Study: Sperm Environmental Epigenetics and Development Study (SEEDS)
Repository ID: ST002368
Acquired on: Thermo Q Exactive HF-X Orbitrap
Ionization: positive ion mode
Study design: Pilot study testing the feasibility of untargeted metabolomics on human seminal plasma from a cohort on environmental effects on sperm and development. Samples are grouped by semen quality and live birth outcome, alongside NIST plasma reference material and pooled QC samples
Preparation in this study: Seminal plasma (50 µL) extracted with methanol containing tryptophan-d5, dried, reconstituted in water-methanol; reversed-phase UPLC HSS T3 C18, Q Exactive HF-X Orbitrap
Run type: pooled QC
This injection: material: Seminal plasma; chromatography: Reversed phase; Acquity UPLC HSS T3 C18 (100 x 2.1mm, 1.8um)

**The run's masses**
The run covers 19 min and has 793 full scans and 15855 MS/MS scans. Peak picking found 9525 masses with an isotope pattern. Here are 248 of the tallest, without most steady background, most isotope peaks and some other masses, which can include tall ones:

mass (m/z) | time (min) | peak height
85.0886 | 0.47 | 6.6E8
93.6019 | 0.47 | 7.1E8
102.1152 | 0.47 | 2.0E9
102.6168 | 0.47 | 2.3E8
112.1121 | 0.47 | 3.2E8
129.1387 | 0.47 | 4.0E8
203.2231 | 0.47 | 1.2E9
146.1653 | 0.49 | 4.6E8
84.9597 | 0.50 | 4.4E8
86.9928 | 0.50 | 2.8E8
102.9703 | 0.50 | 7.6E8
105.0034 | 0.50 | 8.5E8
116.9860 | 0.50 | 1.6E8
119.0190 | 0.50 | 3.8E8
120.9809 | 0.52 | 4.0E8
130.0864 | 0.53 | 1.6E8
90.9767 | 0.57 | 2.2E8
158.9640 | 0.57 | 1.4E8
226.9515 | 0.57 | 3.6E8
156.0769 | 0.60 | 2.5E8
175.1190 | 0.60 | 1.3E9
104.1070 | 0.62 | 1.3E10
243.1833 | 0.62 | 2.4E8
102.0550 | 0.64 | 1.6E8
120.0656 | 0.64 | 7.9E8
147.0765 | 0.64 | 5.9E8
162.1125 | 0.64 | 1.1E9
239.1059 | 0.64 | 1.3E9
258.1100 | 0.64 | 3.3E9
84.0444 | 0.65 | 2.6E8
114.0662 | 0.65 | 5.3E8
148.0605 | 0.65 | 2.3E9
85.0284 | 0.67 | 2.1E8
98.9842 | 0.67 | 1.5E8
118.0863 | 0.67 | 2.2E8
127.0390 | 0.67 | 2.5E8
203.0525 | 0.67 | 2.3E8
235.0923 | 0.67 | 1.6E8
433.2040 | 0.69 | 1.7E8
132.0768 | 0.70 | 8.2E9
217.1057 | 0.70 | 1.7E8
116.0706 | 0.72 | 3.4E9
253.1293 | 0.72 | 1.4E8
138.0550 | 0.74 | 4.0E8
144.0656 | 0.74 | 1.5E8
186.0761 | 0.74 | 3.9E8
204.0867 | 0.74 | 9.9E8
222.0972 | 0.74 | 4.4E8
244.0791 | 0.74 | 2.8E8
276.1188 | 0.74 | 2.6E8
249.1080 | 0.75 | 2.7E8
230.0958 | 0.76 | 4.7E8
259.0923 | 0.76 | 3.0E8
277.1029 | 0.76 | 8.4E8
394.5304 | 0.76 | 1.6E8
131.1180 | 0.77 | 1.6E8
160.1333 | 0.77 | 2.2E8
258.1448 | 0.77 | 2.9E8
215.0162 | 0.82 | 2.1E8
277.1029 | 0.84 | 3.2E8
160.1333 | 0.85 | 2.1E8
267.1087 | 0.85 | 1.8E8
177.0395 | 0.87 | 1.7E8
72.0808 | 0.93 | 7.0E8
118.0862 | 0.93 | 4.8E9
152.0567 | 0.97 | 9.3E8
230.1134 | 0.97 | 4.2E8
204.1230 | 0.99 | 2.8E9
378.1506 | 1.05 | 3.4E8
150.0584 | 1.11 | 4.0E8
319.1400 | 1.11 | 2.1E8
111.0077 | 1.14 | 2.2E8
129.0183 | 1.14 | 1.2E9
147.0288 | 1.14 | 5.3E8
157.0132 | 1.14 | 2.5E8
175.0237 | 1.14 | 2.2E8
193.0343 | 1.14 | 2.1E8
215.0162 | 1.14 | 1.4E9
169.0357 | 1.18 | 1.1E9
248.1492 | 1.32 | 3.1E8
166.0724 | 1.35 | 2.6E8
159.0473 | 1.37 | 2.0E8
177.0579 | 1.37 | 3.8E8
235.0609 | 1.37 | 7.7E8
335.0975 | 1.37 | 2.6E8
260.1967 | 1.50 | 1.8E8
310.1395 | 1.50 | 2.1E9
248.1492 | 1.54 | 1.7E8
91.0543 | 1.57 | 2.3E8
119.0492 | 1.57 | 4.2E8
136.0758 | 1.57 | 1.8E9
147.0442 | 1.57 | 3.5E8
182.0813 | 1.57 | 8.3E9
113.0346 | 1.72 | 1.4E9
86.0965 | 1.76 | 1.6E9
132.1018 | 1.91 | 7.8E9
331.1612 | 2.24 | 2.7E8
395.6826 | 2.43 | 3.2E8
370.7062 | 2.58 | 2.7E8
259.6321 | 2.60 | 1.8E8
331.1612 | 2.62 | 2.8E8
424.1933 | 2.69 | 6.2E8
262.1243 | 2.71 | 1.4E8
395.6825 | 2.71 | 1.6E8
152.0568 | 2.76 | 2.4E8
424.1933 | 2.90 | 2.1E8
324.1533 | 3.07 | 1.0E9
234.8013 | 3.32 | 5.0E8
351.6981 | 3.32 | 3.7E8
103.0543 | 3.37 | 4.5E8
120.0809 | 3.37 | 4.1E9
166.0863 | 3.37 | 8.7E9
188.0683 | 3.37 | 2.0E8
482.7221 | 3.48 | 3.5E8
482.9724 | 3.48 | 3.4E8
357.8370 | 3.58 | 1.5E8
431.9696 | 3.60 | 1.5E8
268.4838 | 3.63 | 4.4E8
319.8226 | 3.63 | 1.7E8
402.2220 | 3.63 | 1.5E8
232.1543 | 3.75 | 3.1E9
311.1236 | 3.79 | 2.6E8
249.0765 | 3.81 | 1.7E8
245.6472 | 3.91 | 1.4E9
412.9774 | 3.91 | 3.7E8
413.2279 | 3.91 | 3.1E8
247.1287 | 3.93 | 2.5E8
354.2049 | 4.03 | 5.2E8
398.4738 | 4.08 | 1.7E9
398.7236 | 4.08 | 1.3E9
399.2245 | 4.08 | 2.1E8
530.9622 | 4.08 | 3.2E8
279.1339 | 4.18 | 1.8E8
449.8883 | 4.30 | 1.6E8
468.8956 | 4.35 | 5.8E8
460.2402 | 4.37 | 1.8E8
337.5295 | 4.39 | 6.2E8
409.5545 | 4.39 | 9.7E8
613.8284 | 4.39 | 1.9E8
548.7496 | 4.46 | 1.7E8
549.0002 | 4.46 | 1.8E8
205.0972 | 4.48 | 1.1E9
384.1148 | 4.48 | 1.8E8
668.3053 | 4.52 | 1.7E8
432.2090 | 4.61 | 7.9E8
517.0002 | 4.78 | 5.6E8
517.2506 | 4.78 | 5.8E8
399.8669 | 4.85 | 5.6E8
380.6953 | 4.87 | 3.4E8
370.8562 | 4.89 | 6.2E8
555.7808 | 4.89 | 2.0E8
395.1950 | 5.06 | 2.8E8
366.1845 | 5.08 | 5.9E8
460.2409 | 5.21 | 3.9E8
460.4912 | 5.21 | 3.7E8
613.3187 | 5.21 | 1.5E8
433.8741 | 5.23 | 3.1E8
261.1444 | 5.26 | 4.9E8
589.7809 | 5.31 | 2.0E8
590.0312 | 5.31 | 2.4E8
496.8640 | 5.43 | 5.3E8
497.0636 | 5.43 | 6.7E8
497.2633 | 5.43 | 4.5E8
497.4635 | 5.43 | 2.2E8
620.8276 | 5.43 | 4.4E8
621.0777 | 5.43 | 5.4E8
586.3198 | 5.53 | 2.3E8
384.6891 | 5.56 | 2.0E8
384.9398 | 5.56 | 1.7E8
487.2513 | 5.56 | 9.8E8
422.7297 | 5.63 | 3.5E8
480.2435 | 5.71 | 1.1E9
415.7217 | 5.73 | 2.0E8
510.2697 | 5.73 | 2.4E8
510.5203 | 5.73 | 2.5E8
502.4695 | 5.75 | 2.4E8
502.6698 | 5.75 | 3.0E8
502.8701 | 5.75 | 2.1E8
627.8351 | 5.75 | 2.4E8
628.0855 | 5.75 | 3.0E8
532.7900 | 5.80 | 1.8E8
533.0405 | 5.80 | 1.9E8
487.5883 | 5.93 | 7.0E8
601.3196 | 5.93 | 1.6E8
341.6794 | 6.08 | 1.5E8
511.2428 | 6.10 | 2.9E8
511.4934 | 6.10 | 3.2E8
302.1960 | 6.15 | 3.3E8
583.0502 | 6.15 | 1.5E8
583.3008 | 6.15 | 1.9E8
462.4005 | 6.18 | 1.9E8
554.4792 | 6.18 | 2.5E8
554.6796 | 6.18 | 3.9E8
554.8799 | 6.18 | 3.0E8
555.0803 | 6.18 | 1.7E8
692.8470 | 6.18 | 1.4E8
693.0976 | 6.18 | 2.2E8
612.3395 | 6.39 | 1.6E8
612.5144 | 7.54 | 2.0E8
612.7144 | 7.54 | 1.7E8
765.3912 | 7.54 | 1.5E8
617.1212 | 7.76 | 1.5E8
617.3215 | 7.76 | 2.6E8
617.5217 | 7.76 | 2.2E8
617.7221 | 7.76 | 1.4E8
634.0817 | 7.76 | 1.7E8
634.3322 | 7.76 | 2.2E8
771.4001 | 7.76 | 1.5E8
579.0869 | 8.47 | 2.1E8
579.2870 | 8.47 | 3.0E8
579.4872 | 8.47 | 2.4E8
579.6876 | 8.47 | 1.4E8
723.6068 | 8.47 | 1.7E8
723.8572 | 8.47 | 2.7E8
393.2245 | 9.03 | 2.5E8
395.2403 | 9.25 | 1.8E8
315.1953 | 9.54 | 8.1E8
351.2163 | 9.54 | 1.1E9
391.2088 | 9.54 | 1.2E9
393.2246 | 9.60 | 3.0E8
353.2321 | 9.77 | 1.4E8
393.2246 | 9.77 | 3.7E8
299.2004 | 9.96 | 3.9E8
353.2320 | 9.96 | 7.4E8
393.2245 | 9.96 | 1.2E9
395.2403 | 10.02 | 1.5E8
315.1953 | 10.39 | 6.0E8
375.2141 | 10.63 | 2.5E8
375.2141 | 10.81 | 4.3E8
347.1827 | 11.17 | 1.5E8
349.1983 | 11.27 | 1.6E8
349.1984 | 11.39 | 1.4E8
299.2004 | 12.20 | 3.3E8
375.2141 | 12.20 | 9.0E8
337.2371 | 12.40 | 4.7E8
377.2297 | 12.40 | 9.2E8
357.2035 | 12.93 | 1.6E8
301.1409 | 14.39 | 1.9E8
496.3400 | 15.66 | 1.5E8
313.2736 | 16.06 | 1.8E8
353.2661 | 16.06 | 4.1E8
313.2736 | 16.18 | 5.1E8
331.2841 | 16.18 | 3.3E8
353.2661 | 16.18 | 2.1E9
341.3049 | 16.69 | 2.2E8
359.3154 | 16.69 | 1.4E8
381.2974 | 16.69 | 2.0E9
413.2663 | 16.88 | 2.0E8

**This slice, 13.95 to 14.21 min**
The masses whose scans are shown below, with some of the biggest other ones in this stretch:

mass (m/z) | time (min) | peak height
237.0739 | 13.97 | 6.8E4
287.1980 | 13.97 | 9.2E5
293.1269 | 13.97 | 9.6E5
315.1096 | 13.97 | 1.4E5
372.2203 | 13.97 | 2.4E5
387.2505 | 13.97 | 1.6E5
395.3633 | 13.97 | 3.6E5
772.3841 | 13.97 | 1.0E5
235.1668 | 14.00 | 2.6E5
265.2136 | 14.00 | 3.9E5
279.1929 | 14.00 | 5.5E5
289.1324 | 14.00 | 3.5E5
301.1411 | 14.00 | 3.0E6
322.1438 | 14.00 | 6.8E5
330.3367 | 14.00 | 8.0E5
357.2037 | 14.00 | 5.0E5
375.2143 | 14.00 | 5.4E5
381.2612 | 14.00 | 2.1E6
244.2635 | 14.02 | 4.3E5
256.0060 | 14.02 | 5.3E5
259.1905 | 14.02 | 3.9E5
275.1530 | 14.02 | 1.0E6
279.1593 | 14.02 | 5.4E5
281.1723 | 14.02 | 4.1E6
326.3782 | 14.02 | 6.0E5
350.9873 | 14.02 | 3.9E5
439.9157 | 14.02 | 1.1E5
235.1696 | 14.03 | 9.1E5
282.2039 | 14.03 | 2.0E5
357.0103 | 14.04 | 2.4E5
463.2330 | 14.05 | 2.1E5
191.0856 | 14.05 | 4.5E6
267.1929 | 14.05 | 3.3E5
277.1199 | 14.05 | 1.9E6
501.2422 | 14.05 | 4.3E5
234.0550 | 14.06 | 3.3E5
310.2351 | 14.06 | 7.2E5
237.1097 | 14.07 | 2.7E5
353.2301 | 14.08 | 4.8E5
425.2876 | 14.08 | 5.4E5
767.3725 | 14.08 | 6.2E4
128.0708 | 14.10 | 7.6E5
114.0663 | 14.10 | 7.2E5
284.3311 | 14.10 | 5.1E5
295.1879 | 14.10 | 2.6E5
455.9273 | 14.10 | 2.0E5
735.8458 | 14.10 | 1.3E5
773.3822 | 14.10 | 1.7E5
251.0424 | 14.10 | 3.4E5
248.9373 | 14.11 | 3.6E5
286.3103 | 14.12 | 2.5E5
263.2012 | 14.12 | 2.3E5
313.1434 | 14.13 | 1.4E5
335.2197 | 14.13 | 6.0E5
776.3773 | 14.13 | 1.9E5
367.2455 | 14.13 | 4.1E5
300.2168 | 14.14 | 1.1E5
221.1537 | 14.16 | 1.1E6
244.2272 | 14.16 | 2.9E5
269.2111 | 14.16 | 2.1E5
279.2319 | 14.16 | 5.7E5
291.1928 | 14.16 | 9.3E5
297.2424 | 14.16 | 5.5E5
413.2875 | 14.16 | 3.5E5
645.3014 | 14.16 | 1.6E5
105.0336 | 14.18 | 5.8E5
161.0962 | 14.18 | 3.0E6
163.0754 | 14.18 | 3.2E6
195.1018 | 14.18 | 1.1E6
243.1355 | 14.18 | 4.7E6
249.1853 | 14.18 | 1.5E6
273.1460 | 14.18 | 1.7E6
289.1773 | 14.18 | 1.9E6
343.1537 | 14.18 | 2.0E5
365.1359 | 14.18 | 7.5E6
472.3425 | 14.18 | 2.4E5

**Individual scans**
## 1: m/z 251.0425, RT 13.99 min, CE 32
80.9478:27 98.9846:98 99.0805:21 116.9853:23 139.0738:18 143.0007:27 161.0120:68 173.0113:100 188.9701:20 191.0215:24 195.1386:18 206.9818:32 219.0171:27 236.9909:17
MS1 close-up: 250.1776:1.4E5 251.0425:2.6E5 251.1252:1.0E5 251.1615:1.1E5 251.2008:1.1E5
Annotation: Likely metal adduct ion. Confidence 0.53. The spectrum may be mixed.

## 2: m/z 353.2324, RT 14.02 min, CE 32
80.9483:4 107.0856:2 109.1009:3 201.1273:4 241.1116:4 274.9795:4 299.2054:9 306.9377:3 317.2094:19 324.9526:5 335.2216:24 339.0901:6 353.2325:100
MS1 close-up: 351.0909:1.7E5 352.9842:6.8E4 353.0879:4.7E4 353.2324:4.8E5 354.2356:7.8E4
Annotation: The ion is C20H33O5+. This scan alone may not settle the call.

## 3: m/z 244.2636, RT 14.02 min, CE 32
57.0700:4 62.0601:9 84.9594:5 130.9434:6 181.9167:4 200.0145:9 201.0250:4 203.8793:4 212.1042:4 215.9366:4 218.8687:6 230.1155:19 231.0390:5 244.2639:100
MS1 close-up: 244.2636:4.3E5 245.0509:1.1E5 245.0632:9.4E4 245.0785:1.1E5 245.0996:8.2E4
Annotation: The ion is C15H34NO+. This scan alone may not settle the call.

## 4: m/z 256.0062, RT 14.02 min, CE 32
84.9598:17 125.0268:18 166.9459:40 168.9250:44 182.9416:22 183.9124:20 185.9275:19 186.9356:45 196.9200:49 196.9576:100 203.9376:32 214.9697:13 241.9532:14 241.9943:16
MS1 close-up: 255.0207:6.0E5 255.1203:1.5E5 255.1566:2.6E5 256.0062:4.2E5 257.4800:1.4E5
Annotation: Likely inorganic or metal-containing ion. Confidence 0.80.

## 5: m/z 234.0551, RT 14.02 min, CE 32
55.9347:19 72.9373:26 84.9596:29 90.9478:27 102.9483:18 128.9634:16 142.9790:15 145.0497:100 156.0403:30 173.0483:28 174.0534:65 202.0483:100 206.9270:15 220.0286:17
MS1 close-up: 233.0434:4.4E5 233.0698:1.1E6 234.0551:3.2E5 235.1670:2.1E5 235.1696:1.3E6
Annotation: By mass alone: 145.0497 C6H9O4+.

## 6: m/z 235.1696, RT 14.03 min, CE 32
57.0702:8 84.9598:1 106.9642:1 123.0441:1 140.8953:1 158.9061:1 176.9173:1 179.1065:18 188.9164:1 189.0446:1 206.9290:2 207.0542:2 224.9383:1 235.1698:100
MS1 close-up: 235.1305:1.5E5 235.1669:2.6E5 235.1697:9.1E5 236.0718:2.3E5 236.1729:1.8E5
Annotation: Ion C15H23O2+, likely [M+H]+ of C15H22O2; structure open. This scan alone may not settle the call. Confidence 0.73.
Peak assignments: 235.1698 precursor; 179.1065 C11H15O2+; 123.0441 C7H7O2+; 57.0702 C4H9+

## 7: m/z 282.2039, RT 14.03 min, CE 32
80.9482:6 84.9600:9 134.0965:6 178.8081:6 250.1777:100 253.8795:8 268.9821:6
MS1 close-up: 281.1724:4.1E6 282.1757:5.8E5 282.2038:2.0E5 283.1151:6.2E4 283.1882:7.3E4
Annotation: Mass differences fit CH4O to 250.1777. The spectrum may be mixed.

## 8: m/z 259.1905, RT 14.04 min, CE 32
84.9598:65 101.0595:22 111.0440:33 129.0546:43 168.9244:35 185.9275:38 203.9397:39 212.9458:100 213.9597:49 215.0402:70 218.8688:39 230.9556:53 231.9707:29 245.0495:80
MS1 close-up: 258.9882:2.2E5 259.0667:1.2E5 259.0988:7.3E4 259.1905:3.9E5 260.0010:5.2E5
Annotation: Ion C14H27O4+, likely [M+H]+ of C14H26O4; structure open. Much of the strong signal is not assigned to this ion. The spectrum may be mixed.

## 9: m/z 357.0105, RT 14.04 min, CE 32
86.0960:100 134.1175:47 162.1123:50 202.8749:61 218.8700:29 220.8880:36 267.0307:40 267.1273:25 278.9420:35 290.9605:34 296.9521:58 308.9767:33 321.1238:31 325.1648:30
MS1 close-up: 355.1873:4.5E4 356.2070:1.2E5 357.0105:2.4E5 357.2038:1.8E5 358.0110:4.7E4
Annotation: Likely inorganic or metal-containing ion. Confidence 0.80.

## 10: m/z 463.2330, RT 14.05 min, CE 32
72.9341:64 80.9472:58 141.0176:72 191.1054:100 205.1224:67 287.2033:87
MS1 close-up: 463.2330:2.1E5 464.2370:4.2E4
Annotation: The ion is C25H35O8+. This scan alone may not settle the call.

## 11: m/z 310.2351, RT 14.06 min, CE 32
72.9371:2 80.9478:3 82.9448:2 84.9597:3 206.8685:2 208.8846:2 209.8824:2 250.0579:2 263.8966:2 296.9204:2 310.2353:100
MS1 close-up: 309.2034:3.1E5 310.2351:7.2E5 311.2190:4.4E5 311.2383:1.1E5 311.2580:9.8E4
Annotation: The ion is C16H33NNaO3+. This ion alone may not settle the call.

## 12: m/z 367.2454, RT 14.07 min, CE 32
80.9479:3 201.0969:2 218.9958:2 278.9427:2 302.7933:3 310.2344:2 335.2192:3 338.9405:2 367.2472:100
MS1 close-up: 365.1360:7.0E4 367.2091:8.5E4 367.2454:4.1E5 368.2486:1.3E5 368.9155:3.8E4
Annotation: Tentative composition C19H36NaO5+. This ion alone may not settle the call.

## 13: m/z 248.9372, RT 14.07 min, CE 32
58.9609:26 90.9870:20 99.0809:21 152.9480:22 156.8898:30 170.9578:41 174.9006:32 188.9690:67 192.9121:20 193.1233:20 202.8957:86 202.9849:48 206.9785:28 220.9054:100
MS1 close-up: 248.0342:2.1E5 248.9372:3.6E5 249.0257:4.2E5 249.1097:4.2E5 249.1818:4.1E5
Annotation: Likely inorganic or metal-containing ion. Confidence 0.80. The spectrum may be mixed.

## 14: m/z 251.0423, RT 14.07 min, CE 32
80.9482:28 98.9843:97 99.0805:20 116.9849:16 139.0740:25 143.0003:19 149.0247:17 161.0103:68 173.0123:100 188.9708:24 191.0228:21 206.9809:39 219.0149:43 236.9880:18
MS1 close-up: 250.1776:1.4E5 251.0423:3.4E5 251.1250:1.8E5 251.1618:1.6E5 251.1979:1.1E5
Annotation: Likely metal adduct ion. Confidence 0.53. The spectrum may be mixed.

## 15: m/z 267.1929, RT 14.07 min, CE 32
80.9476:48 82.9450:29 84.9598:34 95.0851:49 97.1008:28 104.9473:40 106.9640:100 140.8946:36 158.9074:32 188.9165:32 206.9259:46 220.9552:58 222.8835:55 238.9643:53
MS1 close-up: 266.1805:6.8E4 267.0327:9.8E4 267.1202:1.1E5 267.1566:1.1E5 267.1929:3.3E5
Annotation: Likely inorganic or metal-containing ion. Confidence 0.80. The spectrum may be mixed.

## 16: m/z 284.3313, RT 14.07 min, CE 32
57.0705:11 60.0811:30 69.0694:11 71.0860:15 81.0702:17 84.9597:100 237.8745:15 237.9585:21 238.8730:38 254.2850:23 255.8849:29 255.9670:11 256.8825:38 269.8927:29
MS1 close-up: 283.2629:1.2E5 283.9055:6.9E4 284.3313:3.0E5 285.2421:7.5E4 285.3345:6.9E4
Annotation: By mass alone: 81.0702 C6H9+, 71.0860 C5H11+, 69.0694 C5H9+, 60.0811 C3H10N+, 57.0705 C4H9+.

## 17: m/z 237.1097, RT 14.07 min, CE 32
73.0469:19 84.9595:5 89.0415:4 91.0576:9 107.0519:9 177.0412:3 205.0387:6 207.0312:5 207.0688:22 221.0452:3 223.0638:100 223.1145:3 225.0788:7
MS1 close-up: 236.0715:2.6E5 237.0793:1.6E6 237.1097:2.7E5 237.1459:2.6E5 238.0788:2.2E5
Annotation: Likely siloxane background ion. Confidence 0.95. The spectrum may be mixed.

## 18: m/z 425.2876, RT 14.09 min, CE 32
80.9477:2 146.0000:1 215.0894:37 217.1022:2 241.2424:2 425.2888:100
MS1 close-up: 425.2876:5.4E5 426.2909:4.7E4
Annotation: Tentative composition C22H42NaO6+. Confidence 0.52.
Peak assignments: 425.2888 precursor; 215.0894 C8H16NaO5+

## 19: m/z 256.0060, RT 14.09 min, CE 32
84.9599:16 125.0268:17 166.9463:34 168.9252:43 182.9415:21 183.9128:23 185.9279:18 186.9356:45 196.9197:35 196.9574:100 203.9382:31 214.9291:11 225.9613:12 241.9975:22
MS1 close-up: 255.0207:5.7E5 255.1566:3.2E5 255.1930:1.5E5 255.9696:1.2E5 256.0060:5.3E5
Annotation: Likely inorganic or metal-containing ion. Confidence 0.80.

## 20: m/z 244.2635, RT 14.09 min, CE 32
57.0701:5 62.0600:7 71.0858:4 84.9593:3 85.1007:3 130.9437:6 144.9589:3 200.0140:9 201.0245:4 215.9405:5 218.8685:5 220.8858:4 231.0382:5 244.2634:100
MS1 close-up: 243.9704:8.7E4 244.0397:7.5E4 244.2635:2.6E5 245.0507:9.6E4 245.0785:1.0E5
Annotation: Ion C15H34NO+, likely [M+H]+ of C15H33NO; structure open.

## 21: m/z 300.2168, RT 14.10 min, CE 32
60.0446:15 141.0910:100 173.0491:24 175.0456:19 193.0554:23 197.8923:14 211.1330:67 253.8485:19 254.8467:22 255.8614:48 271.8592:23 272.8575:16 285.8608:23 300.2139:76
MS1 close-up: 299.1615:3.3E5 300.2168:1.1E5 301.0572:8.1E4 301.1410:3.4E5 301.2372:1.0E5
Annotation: By mass alone: 141.0910 C8H13O2+, 60.0446 C2H6NO+.

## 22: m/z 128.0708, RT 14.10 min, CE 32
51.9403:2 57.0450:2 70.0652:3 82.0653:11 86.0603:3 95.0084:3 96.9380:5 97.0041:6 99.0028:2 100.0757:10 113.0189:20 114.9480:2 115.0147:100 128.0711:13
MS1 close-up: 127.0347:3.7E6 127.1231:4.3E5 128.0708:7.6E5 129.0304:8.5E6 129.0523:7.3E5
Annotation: The ion is C6H10NO2+. This scan alone may not settle the call. Much of the strong signal is not assigned to this ion.

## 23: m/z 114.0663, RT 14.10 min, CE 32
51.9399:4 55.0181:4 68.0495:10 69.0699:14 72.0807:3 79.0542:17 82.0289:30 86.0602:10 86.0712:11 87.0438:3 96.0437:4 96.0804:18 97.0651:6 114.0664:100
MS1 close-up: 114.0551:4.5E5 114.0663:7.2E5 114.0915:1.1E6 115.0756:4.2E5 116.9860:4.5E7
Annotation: The ion is C4H8N3O+. The spectrum may be mixed.

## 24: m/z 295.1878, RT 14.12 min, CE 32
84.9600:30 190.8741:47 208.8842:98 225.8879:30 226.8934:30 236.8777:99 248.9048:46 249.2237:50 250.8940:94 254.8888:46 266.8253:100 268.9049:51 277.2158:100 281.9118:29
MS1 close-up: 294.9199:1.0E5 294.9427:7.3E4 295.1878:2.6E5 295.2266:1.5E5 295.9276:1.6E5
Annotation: Likely inorganic or metal-containing ion. Confidence 0.80. The spectrum may be mixed.

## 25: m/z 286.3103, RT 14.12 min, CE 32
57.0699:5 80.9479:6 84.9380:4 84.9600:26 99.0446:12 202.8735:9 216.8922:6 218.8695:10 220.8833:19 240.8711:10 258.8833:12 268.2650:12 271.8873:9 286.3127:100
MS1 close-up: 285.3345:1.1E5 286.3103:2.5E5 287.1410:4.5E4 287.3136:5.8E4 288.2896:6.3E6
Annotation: By mass alone: 57.0699 C4H9+.

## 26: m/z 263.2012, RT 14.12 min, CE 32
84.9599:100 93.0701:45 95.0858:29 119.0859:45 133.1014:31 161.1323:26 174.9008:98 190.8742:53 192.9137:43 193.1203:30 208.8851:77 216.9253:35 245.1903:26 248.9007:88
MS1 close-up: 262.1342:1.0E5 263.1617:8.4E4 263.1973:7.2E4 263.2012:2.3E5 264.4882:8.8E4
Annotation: By mass alone: 161.1323 C12H17+, 133.1014 C10H13+, 119.0859 C9H11+, 95.0858 C7H11+, 93.0701 C7H9+. The spectrum may be mixed.

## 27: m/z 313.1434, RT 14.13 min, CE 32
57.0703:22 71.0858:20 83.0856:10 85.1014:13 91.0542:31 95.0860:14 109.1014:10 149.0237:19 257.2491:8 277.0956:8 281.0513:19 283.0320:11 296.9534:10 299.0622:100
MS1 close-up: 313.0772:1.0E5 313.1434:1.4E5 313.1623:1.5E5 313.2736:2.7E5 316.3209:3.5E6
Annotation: By mass alone: 109.1014 C8H13+, 95.0860 C7H11+, 91.0542 C7H7+, 85.1014 C6H13+, 83.0856 C6H11+, 71.0858 C5H11+, 57.0703 C4H9+. Often a marker: 91.0542 (benzyl or tropylium); isomers are possible. The spectrum may be mixed.

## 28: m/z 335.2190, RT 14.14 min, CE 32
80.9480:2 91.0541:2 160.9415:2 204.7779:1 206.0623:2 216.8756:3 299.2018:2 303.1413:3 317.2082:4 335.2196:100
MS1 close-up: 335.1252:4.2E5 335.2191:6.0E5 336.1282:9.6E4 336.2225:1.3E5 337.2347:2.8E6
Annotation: Tentative composition C18H32NaO4+. This scan alone may not settle the call.

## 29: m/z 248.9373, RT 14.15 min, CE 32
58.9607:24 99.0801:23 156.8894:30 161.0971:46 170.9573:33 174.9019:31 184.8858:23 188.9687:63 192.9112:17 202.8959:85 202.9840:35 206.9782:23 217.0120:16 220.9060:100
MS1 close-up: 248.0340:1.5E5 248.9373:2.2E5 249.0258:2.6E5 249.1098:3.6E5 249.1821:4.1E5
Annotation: Likely inorganic or metal-containing ion. Confidence 0.80. The spectrum may be mixed.

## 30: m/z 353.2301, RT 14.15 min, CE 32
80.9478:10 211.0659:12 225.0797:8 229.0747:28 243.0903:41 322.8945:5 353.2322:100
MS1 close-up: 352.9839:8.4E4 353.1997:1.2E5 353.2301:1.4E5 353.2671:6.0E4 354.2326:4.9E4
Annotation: Tentative composition C18H34NaO5+. This ion alone may not settle the call. The spectrum may be mixed.

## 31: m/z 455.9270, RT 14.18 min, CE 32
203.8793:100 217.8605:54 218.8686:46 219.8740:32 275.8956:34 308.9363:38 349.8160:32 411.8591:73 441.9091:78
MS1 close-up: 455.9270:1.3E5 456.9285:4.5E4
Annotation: Likely inorganic or metal-containing ion. This scan alone may not settle the call. Confidence 0.78.

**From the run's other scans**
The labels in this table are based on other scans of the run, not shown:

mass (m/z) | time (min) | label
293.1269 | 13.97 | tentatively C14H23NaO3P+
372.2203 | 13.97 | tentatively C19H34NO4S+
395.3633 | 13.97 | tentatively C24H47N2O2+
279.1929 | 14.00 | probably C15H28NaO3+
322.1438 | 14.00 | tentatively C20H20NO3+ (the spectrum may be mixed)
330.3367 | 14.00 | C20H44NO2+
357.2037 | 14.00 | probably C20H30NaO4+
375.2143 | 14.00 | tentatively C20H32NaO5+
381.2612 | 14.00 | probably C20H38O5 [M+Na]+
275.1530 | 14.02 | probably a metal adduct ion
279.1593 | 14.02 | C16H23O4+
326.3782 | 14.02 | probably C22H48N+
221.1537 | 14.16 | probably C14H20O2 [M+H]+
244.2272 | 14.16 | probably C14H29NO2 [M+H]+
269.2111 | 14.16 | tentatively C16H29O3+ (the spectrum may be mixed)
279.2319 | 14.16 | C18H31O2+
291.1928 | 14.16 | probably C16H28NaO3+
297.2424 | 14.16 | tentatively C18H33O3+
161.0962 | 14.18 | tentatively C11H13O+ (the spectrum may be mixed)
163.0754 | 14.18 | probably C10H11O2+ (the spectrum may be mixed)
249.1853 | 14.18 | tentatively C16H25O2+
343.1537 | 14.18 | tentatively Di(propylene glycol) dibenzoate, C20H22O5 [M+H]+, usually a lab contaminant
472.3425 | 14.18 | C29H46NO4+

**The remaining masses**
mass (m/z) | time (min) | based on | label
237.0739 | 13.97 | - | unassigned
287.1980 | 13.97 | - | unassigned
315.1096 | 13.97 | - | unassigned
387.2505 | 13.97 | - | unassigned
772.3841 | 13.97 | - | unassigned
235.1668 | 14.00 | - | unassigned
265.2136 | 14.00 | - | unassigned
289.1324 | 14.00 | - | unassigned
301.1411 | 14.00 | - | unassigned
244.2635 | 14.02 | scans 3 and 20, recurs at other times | probably C15H33NO [M+H]+ (perhaps background, or a peak's tail)
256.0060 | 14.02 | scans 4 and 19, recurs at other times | probably an inorganic or metal-containing ion (perhaps background, or a peak's tail)
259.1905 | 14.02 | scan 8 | probably C14H26O4 [M+H]+ (the spectrum may be mixed)
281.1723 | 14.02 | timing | probably [M+Na]+ of the molecule that gives 259.1905 (C14H26O4)
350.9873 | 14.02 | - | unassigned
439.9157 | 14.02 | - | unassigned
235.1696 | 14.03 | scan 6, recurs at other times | probably C15H22O2 [M+H]+ (perhaps background, or a peak's tail)
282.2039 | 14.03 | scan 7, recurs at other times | unassigned (perhaps background, or a peak's tail)
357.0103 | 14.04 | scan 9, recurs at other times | probably an inorganic or metal-containing ion (perhaps background, or a peak's tail)
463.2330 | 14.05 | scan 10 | probably C25H35O8+
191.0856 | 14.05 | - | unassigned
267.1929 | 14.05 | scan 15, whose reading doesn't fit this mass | unassigned
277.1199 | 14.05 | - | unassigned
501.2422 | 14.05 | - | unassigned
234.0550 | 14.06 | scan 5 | unassigned
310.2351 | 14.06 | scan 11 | probably C16H33NNaO3+
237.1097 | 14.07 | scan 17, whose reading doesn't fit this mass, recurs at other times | unassigned (perhaps background, or a peak's tail)
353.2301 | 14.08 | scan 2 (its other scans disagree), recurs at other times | probably C20H33O5+ (perhaps background, or a peak's tail)
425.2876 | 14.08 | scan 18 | tentatively C22H42NaO6+
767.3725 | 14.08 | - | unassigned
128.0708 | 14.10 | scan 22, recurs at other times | probably C6H10NO2+ (the spectrum may be mixed) (perhaps background, or a peak's tail)
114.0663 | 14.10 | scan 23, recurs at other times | probably C4H8N3O+ (the spectrum may be mixed) (perhaps background, or a peak's tail)
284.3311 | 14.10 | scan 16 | unassigned
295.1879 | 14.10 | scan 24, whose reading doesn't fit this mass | unassigned
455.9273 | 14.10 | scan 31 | probably an inorganic or metal-containing ion
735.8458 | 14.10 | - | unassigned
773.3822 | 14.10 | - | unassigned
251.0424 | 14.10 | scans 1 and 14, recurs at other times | probably a metal adduct ion (perhaps background, or a peak's tail)
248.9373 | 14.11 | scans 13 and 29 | probably an inorganic or metal-containing ion
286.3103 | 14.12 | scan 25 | unassigned
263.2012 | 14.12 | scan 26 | unassigned
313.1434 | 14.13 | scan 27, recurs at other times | unassigned (perhaps background, or a peak's tail)
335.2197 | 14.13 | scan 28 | tentatively C18H32NaO4+
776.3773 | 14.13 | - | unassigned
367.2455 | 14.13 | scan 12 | tentatively C19H36NaO5+
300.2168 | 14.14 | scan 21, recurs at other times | unassigned (perhaps background, or a peak's tail)
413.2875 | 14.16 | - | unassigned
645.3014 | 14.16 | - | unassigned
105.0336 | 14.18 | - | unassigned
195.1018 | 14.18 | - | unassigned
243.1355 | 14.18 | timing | probably [M+Na]+ of the molecule that gives 221.1537 (C14H20O2)
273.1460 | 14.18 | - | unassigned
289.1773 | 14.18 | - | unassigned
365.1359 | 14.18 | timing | probably [M+Na]+ of the molecule that gives 343.1537 (tentatively Di(propylene glycol) dibenzoate), usually a lab contaminant

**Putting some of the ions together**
- At 14.02 min, 2 masses probably come from one molecule, C14H26O4: 259.1905 [M+H]+ and 281.1723 [M+Na]+.
- At 14.16 min, 2 masses probably come from one molecule, C14H20O2: 221.1537 [M+H]+ and 243.1355 [M+Na]+.
- At 14.18 min, 2 masses probably come from one molecule, tentatively Di(propylene glycol) dibenzoate (C20H22O5), usually a lab contaminant: 343.1537 [M+H]+ and 365.1359 [M+Na]+.